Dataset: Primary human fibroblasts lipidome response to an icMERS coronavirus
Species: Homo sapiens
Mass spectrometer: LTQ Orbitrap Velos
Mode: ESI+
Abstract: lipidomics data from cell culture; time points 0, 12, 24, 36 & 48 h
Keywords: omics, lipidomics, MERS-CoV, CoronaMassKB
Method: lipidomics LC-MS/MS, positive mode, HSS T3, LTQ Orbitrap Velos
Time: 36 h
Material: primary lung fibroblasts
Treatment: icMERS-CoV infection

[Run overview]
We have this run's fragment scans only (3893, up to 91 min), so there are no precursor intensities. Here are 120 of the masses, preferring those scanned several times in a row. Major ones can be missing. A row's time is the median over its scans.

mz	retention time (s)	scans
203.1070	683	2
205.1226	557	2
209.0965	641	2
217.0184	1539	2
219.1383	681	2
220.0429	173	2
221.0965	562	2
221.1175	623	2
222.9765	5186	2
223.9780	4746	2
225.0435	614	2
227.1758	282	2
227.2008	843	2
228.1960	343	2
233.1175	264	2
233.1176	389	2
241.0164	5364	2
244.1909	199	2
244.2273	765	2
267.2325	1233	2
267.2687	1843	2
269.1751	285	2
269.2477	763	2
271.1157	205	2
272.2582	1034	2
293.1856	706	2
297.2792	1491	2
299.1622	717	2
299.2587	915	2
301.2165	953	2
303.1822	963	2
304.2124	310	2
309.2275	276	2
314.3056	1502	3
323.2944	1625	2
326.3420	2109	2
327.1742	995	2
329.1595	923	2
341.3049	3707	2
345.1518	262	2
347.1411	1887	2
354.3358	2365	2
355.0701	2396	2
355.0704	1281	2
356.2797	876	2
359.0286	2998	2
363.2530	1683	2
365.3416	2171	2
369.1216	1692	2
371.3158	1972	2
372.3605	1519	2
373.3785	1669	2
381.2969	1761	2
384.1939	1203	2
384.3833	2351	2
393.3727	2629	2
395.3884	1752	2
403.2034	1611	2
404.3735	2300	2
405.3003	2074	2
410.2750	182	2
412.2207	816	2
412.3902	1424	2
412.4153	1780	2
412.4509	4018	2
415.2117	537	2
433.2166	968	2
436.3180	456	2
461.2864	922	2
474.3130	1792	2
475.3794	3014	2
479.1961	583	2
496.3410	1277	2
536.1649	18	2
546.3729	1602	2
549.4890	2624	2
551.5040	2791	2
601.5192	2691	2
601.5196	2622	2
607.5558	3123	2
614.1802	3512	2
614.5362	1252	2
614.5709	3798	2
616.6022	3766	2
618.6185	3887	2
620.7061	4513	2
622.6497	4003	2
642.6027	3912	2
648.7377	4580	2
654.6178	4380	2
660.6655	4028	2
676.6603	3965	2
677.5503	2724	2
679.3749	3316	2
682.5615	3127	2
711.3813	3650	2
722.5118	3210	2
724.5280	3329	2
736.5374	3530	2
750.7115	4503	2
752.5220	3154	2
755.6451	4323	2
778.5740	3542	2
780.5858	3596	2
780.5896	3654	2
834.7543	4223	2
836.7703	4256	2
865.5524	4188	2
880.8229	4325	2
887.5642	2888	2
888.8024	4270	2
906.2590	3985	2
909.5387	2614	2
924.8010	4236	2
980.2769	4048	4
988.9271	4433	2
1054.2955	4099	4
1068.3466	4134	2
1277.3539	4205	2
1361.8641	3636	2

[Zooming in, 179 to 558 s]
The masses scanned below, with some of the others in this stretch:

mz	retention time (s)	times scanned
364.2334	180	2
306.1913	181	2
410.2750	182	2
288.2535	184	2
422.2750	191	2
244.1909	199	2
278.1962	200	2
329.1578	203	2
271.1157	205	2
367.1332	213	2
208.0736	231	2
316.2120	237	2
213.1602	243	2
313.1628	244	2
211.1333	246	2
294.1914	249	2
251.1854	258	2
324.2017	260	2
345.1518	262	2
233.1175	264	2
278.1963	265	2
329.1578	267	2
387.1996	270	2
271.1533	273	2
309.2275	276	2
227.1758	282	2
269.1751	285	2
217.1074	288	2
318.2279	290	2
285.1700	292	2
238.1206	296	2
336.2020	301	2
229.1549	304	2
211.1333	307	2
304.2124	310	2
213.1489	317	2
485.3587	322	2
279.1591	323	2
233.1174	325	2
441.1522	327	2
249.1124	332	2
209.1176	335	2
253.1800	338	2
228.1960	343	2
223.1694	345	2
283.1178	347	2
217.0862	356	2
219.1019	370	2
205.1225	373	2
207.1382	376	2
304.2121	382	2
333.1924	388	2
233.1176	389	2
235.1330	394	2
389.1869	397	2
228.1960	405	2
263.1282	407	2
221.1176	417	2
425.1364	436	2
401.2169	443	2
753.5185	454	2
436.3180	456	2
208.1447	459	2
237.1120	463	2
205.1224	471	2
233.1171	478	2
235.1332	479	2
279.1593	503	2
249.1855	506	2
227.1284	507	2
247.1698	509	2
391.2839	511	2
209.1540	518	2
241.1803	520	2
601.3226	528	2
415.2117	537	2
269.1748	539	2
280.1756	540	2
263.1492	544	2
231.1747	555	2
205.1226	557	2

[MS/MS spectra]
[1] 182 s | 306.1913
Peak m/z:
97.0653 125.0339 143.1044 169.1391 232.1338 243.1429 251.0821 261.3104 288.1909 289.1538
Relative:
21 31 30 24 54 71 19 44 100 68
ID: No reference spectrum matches. Formula: undetermined. Fragments with one fitting formula: 125.0339 C5H5N2O2+, 97.0653 C6H9O+.

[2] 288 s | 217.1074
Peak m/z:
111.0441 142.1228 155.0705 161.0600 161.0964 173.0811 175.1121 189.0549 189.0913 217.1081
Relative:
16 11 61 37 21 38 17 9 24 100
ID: Best ion formula, uncertain: C10H17O5+.

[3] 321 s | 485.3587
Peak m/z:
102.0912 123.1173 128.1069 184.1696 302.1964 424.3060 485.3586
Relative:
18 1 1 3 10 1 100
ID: Likely CC1(C)CC(OC(=O)CCC(=O)OC2CC(C)(C)N(CCO)C(C)(C)C2)CC(C)(C)N1CCO (C26H48N2O6, [M+H]+). Estimated probability 0.71. Likely class: Piperidines.
Peaks: m/z 102.0912 C5H12NO+; m/z 123.1173 C9H15+; m/z 184.1696 C11H22NO+ (*C1CC(C)(C)N(CCO)C(C)(C)C1); m/z 302.1964 C15H28NO5+ (*OC(=O)CCC(=O)OC1CC(C)(C)N(CCO)C(C)(C)C1); m/z 424.3060 C24H42NO5+ (loss of C2H7NO); m/z 485.3586 C26H49N2O6+ precursor
Ranked candidates for C26H48N2O6 [M+H]+: CC1(C)CC(OC(=O)CCC(=O)OC2CC(C)(C)N(CCO)C(C)(C)C2)CC(C)(C)N1CCO (71%); CCON1C(C)(C)CC(OC(=O)CCC(=O)OC2CC(C)(C)N(OCC)C(C)(C)C2)CC1(C)C (4%); none of these (25%)

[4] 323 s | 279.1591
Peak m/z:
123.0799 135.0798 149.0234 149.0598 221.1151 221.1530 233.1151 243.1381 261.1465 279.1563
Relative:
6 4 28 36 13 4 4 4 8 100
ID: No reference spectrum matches. Formula: undetermined. Precursor loses 2 H2O to 243.1381.

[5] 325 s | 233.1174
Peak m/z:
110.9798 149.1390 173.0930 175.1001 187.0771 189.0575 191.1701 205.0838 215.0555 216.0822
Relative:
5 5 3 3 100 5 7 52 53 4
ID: Ion formula C14H17O3+; adduct and structure open. This scan alone may not settle the call. Much of the strong signal is not assigned to this ion.

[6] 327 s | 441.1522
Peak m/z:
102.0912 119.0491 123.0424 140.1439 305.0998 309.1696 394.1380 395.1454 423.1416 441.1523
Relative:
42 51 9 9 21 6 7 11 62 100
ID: C22H26NaO8+; most likely C22H26O8 as [M+Na]+. No structure assigned. Estimated probability 0.86.
Peaks: m/z 119.0491 C8H7O+; m/z 123.0424 C5H8NaO2+; m/z 305.0998 C14H18NaO6+; m/z 394.1380 C21H23NaO6+•; m/z 395.1454 C21H24NaO6+ (loss of CH2O2); m/z 423.1416 C22H24NaO7+ (loss of H2O); m/z 441.1523 C22H26NaO8+ precursor
Ranked candidates for C22H26O8 [M+Na]+: Cc1ccc(C(=O)OCC(O)C(O)C(O)C(O)COC(=O)c2ccc(C)cc2)cc1 (in silico) (13%); O=C(Cc1ccccc1)OCC(O)C(O)C(O)C(O)COC(=O)Cc1ccccc1 (3%); none of these (84%)

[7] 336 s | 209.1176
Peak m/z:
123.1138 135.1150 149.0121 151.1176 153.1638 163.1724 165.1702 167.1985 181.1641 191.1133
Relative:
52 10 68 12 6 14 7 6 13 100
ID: Ion formula C12H17O3+; adduct and structure open. This scan alone may not settle the call. Much of the strong signal is not assigned to this ion.

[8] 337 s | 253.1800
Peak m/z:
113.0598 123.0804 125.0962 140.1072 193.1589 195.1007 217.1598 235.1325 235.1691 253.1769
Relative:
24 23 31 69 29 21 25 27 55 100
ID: C15H25O3+; most likely C15H24O3 as [M+H]+. No structure assigned. Estimated probability 0.90.
Peaks: m/z 113.0598 C6H9O2+; m/z 123.0804 C8H11O+; m/z 125.0962 C8H13O+; m/z 193.1589 C13H21O+ (loss of C2H4O2); m/z 195.1007 C11H15O3+ (loss of C4H10); m/z 217.1598 C15H21O+ (loss of 2 H2O); m/z 235.1691 C15H23O2+ (loss of H2O); m/z 253.1769 C15H25O3+ precursor

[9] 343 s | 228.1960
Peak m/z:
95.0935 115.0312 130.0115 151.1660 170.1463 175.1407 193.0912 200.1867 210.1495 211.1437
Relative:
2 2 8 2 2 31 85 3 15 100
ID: Best ion formula, uncertain: C13H26NO2+. This scan alone may not settle the call. Much of the strong signal is not assigned to this ion.

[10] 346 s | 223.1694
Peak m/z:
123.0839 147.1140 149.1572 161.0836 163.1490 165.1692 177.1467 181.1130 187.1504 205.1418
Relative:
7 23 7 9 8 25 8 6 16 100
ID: Ion formula C14H23O2+; adduct and structure open. This scan alone may not settle the call. Much of the strong signal is not assigned to this ion.

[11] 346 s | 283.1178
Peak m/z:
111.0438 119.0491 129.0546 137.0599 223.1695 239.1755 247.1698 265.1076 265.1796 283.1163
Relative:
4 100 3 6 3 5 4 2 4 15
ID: C14H19O6+; most likely C14H18O6 as [M+H]+. No structure assigned. Estimated probability 0.79.
Peaks: m/z 111.0438 C6H7O2+; m/z 119.0491 C8H7O+; m/z 137.0599 C8H9O2+; m/z 283.1163 C14H19O6+ precursor

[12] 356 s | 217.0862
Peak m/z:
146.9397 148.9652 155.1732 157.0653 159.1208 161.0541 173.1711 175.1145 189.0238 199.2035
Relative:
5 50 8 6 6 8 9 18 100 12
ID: Ion formula C13H13O3+; adduct and structure open. This scan alone may not settle the call. Much of the strong signal is not assigned to this ion.

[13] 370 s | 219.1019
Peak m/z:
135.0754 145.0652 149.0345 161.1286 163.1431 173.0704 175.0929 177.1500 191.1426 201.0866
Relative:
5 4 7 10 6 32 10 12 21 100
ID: Ion formula C13H15O3+; adduct and structure open. This scan alone may not settle the call. Much of the strong signal is not assigned to this ion.

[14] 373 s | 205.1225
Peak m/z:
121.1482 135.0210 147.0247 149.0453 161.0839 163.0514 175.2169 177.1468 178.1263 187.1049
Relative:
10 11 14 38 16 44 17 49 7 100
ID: Ion formula C13H17O2+; adduct and structure open. This scan alone may not settle the call. Much of the strong signal is not assigned to this ion.

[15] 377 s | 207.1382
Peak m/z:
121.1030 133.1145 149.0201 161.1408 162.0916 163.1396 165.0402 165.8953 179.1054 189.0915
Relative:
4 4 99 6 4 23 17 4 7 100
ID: Ion formula C13H19O2+; adduct and structure open. This scan alone may not settle the call. Much of the strong signal is not assigned to this ion.

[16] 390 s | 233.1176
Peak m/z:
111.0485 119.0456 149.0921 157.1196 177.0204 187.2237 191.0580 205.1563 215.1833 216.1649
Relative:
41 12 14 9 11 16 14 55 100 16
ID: Ion formula C14H17O3+; adduct and structure open. This scan alone may not settle the call. Much of the strong signal is not assigned to this ion.

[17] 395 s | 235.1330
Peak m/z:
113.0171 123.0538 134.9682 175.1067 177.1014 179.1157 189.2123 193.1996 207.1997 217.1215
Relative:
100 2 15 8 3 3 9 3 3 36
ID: Best ion formula, uncertain: C14H19O3+. Much of the strong signal is not assigned to this ion.

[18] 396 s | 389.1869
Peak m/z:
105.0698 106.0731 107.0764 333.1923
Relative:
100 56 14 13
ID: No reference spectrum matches. Candidate ion formulas, none certain: C24H25N2O3+ 0.14. Fragments with one fitting formula: 105.0698 C8H9+.

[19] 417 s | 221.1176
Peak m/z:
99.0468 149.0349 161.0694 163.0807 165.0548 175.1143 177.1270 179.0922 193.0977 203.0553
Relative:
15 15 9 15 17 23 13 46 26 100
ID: Ion formula C13H17O3+; adduct and structure open. This scan alone may not settle the call. Much of the strong signal is not assigned to this ion.

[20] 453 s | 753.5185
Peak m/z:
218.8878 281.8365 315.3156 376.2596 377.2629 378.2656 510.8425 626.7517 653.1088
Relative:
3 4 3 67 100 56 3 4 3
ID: Possibly a dimer of the ion at 377.2629. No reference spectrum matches. Candidate ion formulas, none certain: C41H74N2O8P+ 0.12.

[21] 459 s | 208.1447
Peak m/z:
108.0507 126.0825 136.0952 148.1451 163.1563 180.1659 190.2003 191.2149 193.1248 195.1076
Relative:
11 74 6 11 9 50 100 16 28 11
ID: Ion formula C11H18N3O+; adduct and structure open. This scan alone may not settle the call. Much of the strong signal is not assigned to this ion.

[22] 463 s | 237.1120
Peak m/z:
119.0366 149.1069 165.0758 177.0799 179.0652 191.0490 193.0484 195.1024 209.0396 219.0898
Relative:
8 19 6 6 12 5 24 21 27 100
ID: Ion formula C13H17O4+; adduct and structure open. This scan alone may not settle the call. Much of the strong signal is not assigned to this ion.

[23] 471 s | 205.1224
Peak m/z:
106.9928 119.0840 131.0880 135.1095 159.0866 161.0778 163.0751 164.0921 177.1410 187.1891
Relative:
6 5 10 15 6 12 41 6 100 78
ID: Ion formula C13H17O2+; adduct and structure open. This scan alone may not settle the call. Much of the strong signal is not assigned to this ion.

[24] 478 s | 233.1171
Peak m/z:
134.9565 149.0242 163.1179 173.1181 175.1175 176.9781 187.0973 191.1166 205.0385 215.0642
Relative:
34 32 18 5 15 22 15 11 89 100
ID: Best ion formula, uncertain: C14H17O3+. This scan alone may not settle the call. Much of the strong signal is not assigned to this ion.

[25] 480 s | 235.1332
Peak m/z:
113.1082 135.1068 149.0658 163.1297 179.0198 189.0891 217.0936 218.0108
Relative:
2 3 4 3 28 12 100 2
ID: Ion formula C14H19O3+; adduct and structure open. This scan alone may not settle the call. Much of the strong signal is not assigned to this ion.

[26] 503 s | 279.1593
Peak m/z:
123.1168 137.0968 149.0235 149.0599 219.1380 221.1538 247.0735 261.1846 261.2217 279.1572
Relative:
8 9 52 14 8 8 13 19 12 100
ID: C16H23O4+; most likely C16H22O4 as [M+H]+. No structure assigned. Estimated probability 0.83. Likely class: Benzene and substituted derivatives.
Peaks: m/z 123.1168 C9H15+; m/z 137.0968 C9H13O+; m/z 149.0235 C8H5O3+; m/z 149.0599 C9H9O2+; m/z 219.1380 C14H19O2+ (loss of C2H4O2); m/z 221.1538 C14H21O2+ (loss of C2H2O2); m/z 279.1572 C16H23O4+ precursor

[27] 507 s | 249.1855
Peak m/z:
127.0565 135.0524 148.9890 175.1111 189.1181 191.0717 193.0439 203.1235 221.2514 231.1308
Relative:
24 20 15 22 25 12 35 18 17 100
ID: Ion formula C16H25O2+; adduct and structure open. This scan alone may not settle the call. Much of the strong signal is not assigned to this ion.

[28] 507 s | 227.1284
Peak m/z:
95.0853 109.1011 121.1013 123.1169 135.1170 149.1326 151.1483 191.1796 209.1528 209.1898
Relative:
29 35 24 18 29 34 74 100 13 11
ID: C12H19O4+; most likely C12H18O4 as [M+H]+. No structure assigned. Estimated probability 0.90.
Peaks: m/z 95.0853 C7H11+; m/z 109.1011 C8H13+; m/z 121.1013 C9H13+; m/z 123.1169 C9H15+; m/z 135.1170 C10H15+ (loss of C2H4O4); m/z 149.1326 C11H17+ (loss of CH2O4)

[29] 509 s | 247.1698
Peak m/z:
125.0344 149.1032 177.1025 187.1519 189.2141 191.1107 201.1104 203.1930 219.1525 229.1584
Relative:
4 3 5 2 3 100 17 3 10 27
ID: Ion formula C16H23O2+; adduct and structure open. This scan alone may not settle the call. Much of the strong signal is not assigned to this ion.

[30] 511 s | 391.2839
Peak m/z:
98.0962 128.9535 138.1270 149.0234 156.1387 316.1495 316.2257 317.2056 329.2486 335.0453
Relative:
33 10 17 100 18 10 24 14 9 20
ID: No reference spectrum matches. Formula: undetermined. Fragments with one fitting formula: 156.1387 C9H18NO+, 138.1270 C9H16N+, 98.0962 C6H12N+.

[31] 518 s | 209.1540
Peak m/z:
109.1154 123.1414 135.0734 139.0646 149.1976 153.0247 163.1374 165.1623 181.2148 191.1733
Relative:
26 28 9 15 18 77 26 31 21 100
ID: Ion formula C13H21O2+; adduct and structure open. This scan alone may not settle the call. Much of the strong signal is not assigned to this ion.

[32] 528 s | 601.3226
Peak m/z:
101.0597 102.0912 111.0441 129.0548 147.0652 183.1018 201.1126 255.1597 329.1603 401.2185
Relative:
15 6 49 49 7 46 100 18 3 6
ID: Likely (AA-BD)3 cyclic, O=C1CCCCC(=O)OCCCCOC(=O)CCCCC(=O)OCCCCOC(=O)CCCCC(=O)OCCCCO1 (C30H48O12, [M+H]+). Estimated probability 0.81. Likely class: Carboxylic acids and derivatives.
Peaks: m/z 101.0597 C5H9O2+; m/z 111.0441 C6H7O2+; m/z 129.0548 C6H9O3+; m/z 147.0652 C6H11O4+; m/z 183.1018 C10H15O3+; m/z 201.1126 C10H17O4+; m/z 255.1597 C14H23O4+; m/z 401.2185 C20H33O8+
Ranked candidates for C30H48O12 [M+H]+: (AA-BD)3 cyclic, O=C1CCCCC(=O)OCCCCOC(=O)CCCCC(=O)OCCCCOC(=O)CCCCC(=O)OCCCCO1 (81%); none of these (19%)

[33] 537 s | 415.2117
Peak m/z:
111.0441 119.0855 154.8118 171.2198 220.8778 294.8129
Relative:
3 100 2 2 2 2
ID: Best ion formula, uncertain: C24H31O6+. Estimated probability 0.51.
Peaks: m/z 119.0855 C9H11+
Ranked candidates for C24H30O6 [M+H]+: Dimethyldibenzylidene sorbitol, Cc1ccc(C2OC3COC(c4ccc(C)c(C)c4)OC3C(C(O)CO)O2)cc1C (20%); CCc1ccc(C2OC3COC(c4ccc(CC)cc4)OC3C(C(O)CO)O2)cc1 (3%); none of these (77%)

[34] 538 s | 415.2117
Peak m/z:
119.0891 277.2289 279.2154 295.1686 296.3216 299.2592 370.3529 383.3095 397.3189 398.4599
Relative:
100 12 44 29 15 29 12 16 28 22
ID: Best ion formula, uncertain: C24H31O6+. Much of the strong signal is not assigned to this ion.

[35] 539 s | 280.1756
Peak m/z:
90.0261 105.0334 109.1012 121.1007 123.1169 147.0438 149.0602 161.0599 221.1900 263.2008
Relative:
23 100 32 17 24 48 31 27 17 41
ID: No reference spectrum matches. Formula: undetermined.

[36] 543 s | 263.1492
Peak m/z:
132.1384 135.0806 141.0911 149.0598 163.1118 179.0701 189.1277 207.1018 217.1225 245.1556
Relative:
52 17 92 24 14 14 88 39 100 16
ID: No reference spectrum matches. Formula: undetermined. Fragments with one fitting formula: 141.0911 C8H13O2+, 132.1384 C7H18NO+.

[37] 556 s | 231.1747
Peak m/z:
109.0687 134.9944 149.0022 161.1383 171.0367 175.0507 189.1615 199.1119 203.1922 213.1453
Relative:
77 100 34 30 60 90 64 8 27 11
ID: Ion formula C16H23O+; adduct and structure open. This scan alone may not settle the call. Much of the strong signal is not assigned to this ion.

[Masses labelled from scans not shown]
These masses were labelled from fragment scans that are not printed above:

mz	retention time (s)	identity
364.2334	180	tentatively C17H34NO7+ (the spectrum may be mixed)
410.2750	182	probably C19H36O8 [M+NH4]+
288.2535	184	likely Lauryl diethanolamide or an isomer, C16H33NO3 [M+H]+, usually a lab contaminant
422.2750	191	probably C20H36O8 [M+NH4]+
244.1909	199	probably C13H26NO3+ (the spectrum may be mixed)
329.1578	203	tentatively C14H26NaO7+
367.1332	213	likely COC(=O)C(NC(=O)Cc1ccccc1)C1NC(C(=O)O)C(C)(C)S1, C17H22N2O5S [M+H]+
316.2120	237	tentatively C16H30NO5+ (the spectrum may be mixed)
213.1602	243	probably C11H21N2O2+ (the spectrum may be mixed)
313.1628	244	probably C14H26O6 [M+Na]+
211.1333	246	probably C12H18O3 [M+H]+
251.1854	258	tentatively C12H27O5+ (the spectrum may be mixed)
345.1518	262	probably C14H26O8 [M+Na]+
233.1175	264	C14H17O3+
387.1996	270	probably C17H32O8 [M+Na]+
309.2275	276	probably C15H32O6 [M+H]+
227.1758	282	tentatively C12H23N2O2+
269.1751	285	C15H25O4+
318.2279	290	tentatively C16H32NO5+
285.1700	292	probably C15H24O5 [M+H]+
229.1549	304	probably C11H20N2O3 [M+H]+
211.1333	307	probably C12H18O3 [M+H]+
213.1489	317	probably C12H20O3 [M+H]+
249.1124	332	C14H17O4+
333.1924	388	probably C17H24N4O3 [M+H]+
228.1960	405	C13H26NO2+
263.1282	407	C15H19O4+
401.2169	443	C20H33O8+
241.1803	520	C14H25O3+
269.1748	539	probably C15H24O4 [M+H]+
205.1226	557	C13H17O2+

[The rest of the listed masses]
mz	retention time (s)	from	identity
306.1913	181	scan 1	unassigned
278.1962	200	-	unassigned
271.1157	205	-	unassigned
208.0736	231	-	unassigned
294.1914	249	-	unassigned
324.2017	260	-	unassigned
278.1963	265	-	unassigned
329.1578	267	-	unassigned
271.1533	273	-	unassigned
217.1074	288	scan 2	tentatively C10H17O5+
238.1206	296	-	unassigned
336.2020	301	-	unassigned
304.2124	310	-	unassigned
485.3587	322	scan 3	likely CC1(C)CC(OC(=O)CCC(=O)OC2CC(C)(C)N(CCO)C(C)(C)C2)CC(C)(C)N1CCO, C26H48N2O6 [M+H]+, usually a lab contaminant
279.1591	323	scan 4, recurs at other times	unassigned (perhaps background, or a peak's tail)
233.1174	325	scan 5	probably C14H17O3+ (the spectrum may be mixed)
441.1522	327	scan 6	probably C22H26O8 [M+Na]+
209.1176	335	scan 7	probably C12H17O3+ (the spectrum may be mixed)
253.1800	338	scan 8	probably C15H24O3 [M+H]+
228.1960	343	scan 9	tentatively C13H26NO2+ (the spectrum may be mixed)
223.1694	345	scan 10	probably C14H23O2+ (the spectrum may be mixed)
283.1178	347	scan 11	probably C14H18O6 [M+H]+
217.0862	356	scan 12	probably C13H13O3+ (the spectrum may be mixed)
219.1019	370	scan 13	probably C13H15O3+ (the spectrum may be mixed)
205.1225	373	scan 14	probably C13H17O2+ (the spectrum may be mixed)
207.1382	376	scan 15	probably C13H19O2+ (the spectrum may be mixed)
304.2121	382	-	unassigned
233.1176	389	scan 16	probably C14H17O3+ (the spectrum may be mixed)
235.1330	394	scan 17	tentatively C14H19O3+ (the spectrum may be mixed)
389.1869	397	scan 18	unassigned
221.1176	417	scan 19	probably C13H17O3+ (the spectrum may be mixed)
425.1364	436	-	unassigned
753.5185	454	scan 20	unassigned
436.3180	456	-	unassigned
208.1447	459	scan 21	probably C11H18N3O+ (the spectrum may be mixed)
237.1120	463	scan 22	probably C13H17O4+ (the spectrum may be mixed)
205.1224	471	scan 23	probably C13H17O2+ (the spectrum may be mixed)
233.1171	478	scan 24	tentatively C14H17O3+ (the spectrum may be mixed)
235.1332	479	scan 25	probably C14H19O3+ (the spectrum may be mixed)
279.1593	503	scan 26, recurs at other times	probably C16H22O4 [M+H]+ (perhaps background, or a peak's tail)
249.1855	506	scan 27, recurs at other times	probably C16H25O2+ (the spectrum may be mixed) (perhaps background, or a peak's tail)
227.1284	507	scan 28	probably C12H18O4 [M+H]+
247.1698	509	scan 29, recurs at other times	probably C16H23O2+ (the spectrum may be mixed) (perhaps background, or a peak's tail)
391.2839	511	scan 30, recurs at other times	unassigned (perhaps background, or a peak's tail)
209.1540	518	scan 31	probably C13H21O2+ (the spectrum may be mixed)
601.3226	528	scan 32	likely (AA-BD)3 cyclic, C30H48O12 [M+H]+, usually a lab contaminant
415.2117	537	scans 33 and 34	tentatively C24H31O6+
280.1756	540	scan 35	unassigned
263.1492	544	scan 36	unassigned
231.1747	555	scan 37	probably C16H23O+ (the spectrum may be mixed)